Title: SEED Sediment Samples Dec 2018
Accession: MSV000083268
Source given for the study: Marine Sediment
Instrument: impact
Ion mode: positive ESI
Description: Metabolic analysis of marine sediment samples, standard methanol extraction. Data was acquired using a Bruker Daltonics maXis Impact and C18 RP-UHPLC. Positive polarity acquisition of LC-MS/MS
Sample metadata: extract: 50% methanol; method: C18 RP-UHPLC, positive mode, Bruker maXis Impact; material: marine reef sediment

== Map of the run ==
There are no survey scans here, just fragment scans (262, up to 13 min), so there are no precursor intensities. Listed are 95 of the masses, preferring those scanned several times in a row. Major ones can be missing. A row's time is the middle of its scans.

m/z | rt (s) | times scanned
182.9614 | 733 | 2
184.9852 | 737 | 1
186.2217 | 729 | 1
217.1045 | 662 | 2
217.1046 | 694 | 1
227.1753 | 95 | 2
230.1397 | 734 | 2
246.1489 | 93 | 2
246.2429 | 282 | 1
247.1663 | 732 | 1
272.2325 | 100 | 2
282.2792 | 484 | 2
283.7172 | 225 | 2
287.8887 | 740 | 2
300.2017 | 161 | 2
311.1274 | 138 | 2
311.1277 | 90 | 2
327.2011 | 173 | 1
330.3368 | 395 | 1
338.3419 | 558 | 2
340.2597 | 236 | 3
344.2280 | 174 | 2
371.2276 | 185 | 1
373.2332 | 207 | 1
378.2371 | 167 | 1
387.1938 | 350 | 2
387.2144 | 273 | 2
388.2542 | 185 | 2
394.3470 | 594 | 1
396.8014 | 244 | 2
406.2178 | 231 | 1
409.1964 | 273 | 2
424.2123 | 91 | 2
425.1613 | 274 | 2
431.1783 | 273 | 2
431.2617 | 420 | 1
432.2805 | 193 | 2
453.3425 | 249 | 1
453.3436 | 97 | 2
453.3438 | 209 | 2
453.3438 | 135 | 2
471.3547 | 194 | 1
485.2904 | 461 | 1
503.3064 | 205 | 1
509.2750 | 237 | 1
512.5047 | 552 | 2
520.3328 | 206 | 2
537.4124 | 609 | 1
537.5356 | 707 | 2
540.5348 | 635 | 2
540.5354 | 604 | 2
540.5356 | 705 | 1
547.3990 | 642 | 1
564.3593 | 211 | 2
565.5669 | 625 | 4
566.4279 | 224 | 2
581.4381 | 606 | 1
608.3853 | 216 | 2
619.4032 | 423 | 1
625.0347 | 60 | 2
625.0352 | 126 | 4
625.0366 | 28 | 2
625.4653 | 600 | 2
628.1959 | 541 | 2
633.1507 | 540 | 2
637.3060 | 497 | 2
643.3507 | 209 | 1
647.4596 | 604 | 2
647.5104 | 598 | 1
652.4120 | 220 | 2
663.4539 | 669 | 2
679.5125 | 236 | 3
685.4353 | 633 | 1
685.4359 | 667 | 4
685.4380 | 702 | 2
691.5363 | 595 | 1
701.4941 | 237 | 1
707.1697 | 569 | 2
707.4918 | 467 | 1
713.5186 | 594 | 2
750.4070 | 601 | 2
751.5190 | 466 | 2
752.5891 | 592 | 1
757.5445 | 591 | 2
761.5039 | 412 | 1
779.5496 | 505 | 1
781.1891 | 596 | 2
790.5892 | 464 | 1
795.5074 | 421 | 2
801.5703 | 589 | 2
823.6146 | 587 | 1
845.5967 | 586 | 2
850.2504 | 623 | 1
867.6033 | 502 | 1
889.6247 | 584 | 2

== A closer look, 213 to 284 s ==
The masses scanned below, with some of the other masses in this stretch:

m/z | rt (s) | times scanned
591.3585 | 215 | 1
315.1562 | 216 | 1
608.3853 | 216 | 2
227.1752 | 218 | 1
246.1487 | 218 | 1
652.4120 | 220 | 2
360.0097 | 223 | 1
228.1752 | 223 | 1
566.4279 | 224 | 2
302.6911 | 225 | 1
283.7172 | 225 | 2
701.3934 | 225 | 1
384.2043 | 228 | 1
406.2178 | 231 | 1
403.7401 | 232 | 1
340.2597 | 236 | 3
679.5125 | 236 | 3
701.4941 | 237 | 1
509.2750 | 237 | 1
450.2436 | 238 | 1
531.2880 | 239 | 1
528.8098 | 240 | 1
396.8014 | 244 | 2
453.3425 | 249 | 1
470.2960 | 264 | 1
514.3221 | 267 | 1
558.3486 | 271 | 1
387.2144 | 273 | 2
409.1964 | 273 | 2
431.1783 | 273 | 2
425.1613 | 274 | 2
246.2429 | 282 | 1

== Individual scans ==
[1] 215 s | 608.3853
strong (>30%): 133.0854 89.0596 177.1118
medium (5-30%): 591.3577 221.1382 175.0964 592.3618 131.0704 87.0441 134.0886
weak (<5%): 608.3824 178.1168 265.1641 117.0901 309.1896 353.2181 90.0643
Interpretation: Level 2: HO-PEG13-OH | C26H54O14 | [M+NH4]+ | OCCOCCOCCOCCOCCOCCOCCOCCOCCOCCOCCOCCOCCO.
Peak formulas, by exact mass:
608.3824 precursor
265.1641 C12H25O6+ from *CCOCCOCCOCCOCCOCCO
221.1382 C10H21O5+ from *CCOCCOCCOCCOCCO
177.1118 C8H17O4+ from *CCOCCOCCOCCO
133.0854 C6H13O3+ from *CCOCCOCCO
117.0901 C6H13O2+
89.0596 C4H9O2+ from *CCOCCO
87.0441 C4H7O2+

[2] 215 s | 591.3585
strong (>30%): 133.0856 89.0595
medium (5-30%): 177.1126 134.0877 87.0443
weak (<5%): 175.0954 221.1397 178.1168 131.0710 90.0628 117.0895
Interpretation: Elutes with scan 1, and the two masses fit one molecule, C26H54O14, as [M+NH4]+ there and [M+H]+ here. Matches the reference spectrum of HO-PEG13-OH. Formula C26H54O14, ion [M+H]+, structure OCCOCCOCCOCCOCCOCCOCCOCCOCCOCCOCCOCCOCCO.
Peak formulas, by exact mass:
177.1126 C8H17O4+ from *CCOCCOCCOCCO
175.0954 C8H15O4+
133.0856 C6H13O3+ from *CCOCCOCCO
89.0595 C4H9O2+ from *CCOCCO
87.0443 C4H7O2+

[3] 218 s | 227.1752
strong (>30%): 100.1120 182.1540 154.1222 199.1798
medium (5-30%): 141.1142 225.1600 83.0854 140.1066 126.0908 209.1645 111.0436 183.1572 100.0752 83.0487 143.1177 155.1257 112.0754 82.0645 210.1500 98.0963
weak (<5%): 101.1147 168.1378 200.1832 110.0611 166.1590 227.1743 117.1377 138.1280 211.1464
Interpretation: Ion formula C12H23N2O2+; adduct and structure open. Estimated probability 0.94.
Peak formulas, by exact mass:
227.1743 precursor
209.1645 C12H21N2O+ (loss of H2O)
199.1798 C11H23N2O+ (loss of CO)
182.1540 C11H20NO+ (loss of CH3NO)
168.1378 C10H18NO+ (loss of C2H5NO)
166.1590 C11H20N+ (loss of CH3NO2)
154.1222 C9H16NO+ (loss of C3H7NO)
140.1066 C8H14NO+ (loss of C4H9NO)
126.0908 C7H12NO+
112.0754 C6H10NO+
111.0436 C6H7O2+
100.1120 C6H14N+
100.0752 C5H10NO+
98.0963 C6H12N+
83.0854 C6H11+
83.0487 C5H7O+
82.0645 C5H8N+

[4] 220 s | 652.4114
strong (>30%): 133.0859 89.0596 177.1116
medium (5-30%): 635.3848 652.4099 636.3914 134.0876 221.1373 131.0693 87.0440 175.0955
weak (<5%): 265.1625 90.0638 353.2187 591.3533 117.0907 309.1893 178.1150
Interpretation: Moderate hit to HO-PEG14-OH, OCCOCCOCCOCCOCCOCCOCCOCCOCCOCCOCCOCCOCCOCCO; C28H58O15 as [M+NH4]+. The formula is firmer than the structure.
Peak formulas, by exact mass:
652.4099 precursor
635.3848 C28H59O15+ (loss of NH3)
221.1373 C10H21O5+
177.1116 C8H17O4+
175.0955 C8H15O4+
133.0859 C6H13O3+
131.0693 C6H11O3+
117.0907 C6H13O2+
89.0596 C4H9O2+
87.0440 C4H7O2+

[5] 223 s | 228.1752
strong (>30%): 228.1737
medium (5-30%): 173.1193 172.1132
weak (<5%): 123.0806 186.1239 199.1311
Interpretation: Ion formula C16H22N+; adduct and structure open. A better scan would help confirm this.

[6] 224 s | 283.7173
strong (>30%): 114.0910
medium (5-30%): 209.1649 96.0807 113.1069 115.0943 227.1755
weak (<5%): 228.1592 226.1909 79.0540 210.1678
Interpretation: Not annotated.

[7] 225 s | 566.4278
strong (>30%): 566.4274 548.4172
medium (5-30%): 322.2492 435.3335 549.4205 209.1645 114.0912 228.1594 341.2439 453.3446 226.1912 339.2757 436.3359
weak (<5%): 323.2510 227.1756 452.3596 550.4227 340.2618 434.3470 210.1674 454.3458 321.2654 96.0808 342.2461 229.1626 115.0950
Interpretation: Ion C30H56N5O5+, likely [M+H]+ of C30H55N5O5; structure open. Estimated probability 0.85.
Peak formulas, by exact mass:
566.4274 precursor
548.4172 C30H54N5O4+ (loss of H2O)
434.3470 C24H44N5O2+
341.2439 C18H33N2O4+
228.1594 C12H22NO3+
227.1756 C12H23N2O2+
226.1912 C12H24N3O+
209.1645 C12H21N2O+
114.0912 C6H12NO+
Structure candidates for C30H55N5O5 [M+H]+, most likely first:
0.45 O=C1CCCCCNC(=O)CCCCCNC(=O)CCCCCNC(=O)CCCCCNC(=O)CCCCCN1
0.55 none of these

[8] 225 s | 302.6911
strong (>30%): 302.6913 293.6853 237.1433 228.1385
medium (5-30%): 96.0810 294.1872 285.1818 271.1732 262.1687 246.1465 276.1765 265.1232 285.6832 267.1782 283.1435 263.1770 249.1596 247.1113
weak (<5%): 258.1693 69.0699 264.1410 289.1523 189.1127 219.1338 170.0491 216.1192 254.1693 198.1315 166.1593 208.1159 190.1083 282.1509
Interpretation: By mass alone: 96.0810 C6H10N+, 69.0699 C5H9+.

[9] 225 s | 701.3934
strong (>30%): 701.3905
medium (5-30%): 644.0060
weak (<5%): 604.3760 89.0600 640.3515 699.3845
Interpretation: Ion formula C30H62NaO16+; adduct and structure open. This ion alone may not settle the call.

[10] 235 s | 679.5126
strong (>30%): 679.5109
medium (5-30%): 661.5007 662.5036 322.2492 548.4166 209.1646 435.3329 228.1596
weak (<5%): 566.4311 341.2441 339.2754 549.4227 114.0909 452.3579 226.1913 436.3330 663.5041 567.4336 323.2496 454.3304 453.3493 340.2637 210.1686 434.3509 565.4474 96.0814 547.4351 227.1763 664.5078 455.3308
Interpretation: Ion formula probably C36H67N6O6+. Estimated probability 0.81. Likely class: Lactams.
Peak formulas, by exact mass:
679.5109 precursor
661.5007 C36H65N6O5+ (loss of H2O)
566.4311 C35H56N3O3+
548.4166 C30H54N5O4+
452.3579 C24H46N5O3+
435.3329 C24H43N4O3+
341.2441 C19H29N6+
340.2637 C23H34NO+
339.2754 C18H35N4O2+
228.1596 C12H22NO3+
226.1913 C12H24N3O+
209.1646 C12H21N2O+
114.0909 C6H12NO+

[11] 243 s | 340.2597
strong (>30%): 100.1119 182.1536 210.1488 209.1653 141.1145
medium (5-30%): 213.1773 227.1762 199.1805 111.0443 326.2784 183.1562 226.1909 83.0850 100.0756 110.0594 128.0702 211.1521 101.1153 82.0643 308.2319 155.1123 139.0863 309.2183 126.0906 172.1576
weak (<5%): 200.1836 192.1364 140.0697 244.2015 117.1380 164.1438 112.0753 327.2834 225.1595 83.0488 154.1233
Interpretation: Ion formula probably C18H34N3O3+. Estimated probability 0.61.
Peak formulas, by exact mass:
308.2319 C17H30N3O2+ (loss of CH4O)
226.1909 C12H24N3O+
210.1488 C12H20NO2+
209.1653 C12H21N2O+
199.1805 C11H23N2O+
182.1536 C11H20NO+
139.0863 C7H11N2O+
128.0702 C6H10NO2+
126.0906 C7H12NO+
111.0443 C6H7O2+
110.0594 C6H8NO+
100.1119 C6H14N+
100.0756 C5H10NO+
83.0850 C6H11+
82.0643 C5H8N+
Structure candidates for C18H33N3O3 [M+H]+, most likely first:
0.23 O=C1CCCCCNC(=O)CCCCC(=O)NCCCCCCN1 (in silico)
0.77 none of these

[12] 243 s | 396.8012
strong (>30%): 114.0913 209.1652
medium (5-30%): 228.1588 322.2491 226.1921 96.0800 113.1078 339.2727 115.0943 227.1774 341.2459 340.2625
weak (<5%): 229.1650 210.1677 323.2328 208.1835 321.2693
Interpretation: By mass alone: 114.0913 C6H12NO+, 96.0800 C6H10N+.

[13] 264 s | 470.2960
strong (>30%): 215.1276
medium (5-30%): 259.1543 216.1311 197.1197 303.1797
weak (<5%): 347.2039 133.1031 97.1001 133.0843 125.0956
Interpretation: Ion C21H44NO10+, likely [M+NH4]+ of C21H40O10; structure open. Estimated probability 0.96.
Peak formulas, by exact mass:
215.1276 C11H19O4+
97.1001 C7H13+
Structure candidates for C21H40O10 [M+NH4]+, most likely first:
0.21 O=C(O)CCCCCCCC(=O)OCCOCCOCCOCCOCCOCCO (in silico)
0.79 none of these

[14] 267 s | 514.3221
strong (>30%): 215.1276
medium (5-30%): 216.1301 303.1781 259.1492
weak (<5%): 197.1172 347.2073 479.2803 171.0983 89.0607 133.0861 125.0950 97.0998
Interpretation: Ion formula probably C23H48NO11+. This ion alone may not settle the call. Estimated probability 0.58.
Peak formulas, by exact mass:
215.1276 C11H19O4+
197.1172 C11H17O3+

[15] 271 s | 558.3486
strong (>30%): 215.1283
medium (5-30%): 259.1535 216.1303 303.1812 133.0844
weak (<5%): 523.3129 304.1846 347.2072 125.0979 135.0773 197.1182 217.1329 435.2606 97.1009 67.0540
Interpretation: Ion formula probably C25H52NO12+. This ion alone may not settle the call.

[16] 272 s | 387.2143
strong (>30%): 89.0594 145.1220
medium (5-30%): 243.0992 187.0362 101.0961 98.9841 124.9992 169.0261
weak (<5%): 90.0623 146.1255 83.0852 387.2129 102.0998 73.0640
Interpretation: [M+H]+ of C16H35O8P, probably bis[2-(2-butoxyethoxy)ethyl] hydrogen phosphate, CCCCOCCOCCOP(=O)(O)OCCOCCOCCCC. Estimated probability 0.70. Likely class: Organic phosphoric acids and derivatives.
Peak formulas, by exact mass:
387.2129 precursor
243.0992 C8H20O6P+ from *OP(=O)(O)OCCOCCOCCCC
187.0362 C4H12O6P+
169.0261 C4H10O5P+
145.1220 C8H17O2+ from *CCOCCOCCCC
124.9992 C2H6O4P+
101.0961 C6H13O+ from *CCOCCCC
98.9841 H4O4P+
89.0594 C4H9O2+
Structure candidates for C16H35O8P [M+H]+, most likely first:
0.70 bis[2-(2-butoxyethoxy)ethyl] hydrogen phosphate, CCCCOCCOCCOP(=O)(O)OCCOCCOCCCC
0.30 none of these

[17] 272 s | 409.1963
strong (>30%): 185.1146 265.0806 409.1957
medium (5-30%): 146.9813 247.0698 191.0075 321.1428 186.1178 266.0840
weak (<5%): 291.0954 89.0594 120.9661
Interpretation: Elutes with scan 16, and the two masses fit one molecule, C16H35O8P, as [M+H]+ there and [M+Na]+ here. Tentatively bis[2-(2-butoxyethoxy)ethyl] hydrogen phosphate, CCCCOCCOCCOP(=O)(O)OCCOCCOCCCC (C16H35O8P, [M+Na]+). Estimated probability 0.69. Likely class: Organic phosphoric acids and derivatives.
Peak formulas, by exact mass:
409.1957 precursor
321.1428 C12H27NaO6P+ (loss of C4H8O2)
265.0806 C8H19NaO6P+
247.0698 C8H17NaO5P+
191.0075 C4H9NaO5P+
185.1146 C8H18NaO3+
146.9813 C2H5NaO4P+
Structure candidates for C16H35O8P [M+Na]+, most likely first:
0.69 bis[2-(2-butoxyethoxy)ethyl] hydrogen phosphate, CCCCOCCOCCOP(=O)(O)OCCOCCOCCCC
0.31 none of these

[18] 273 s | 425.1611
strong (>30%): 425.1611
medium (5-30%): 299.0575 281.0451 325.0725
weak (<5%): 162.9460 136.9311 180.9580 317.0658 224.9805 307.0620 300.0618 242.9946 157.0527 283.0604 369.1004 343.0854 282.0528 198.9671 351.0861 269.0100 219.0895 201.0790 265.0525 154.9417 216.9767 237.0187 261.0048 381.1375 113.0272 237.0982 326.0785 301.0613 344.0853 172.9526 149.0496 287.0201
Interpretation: Reads as metal adduct ion. Estimated probability 0.51.

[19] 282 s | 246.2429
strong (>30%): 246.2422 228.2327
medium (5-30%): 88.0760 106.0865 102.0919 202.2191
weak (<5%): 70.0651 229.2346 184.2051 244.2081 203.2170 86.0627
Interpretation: Ion formula C14H32NO2+; adduct and structure open.

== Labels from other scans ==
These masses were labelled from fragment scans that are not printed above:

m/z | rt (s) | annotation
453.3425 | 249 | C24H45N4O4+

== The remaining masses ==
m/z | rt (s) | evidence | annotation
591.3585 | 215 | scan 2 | putatively HO-PEG13-OH, C26H54O14 [M+H]+, usually a lab contaminant
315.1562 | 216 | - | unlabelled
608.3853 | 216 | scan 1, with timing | probably [M+NH4]+ of the molecule that gives 591.3585 (putatively HO-PEG13-OH), usually a lab contaminant
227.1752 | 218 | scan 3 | C12H23N2O2+
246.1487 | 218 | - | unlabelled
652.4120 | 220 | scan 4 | tentatively HO-PEG14-OH or an isomer, C28H58O15 [M+NH4]+, usually a lab contaminant
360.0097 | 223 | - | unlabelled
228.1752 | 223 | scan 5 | probably C16H22N+
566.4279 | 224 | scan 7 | probably C30H55N5O5 [M+H]+
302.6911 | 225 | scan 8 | unlabelled
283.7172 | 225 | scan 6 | unlabelled
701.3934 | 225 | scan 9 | probably C30H62NaO16+
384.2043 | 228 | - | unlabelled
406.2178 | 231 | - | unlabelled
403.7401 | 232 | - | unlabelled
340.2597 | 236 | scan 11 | tentatively C18H34N3O3+
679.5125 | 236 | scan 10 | tentatively C36H67N6O6+
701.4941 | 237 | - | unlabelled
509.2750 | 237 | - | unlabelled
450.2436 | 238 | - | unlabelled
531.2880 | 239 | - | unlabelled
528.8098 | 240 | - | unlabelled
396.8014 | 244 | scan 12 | unlabelled
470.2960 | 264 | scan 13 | probably C21H40O10 [M+NH4]+
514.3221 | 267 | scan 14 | tentatively C23H48NO11+
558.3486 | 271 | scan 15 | tentatively C25H52NO12+
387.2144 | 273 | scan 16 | likely bis[2-(2-butoxyethoxy)ethyl] hydrogen phosphate, C16H35O8P [M+H]+, usually a lab contaminant
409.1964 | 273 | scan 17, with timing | probably [M+Na]+ of the molecule that gives 387.2144 (C16H35O8P), usually a lab contaminant
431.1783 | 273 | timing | probably [M+2Na-H]+ of the molecule that gives 387.2144 (C16H35O8P), usually a lab contaminant
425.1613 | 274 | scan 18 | probably a metal adduct ion
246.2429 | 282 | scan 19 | probably C14H32NO2+

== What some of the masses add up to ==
- At 215 s, 2 masses probably come from one molecule, putatively HO-PEG13-OH (C26H54O14), usually a lab contaminant: 591.3585 [M+H]+ and 608.3853 [M+NH4]+.
- At 273 s, 3 masses probably come from one molecule, likely bis[2-(2-butoxyethoxy)ethyl] hydrogen phosphate (C16H35O8P), usually a lab contaminant: 387.2144 [M+H]+, 409.1964 [M+Na]+ and 431.1783 [M+2Na-H]+.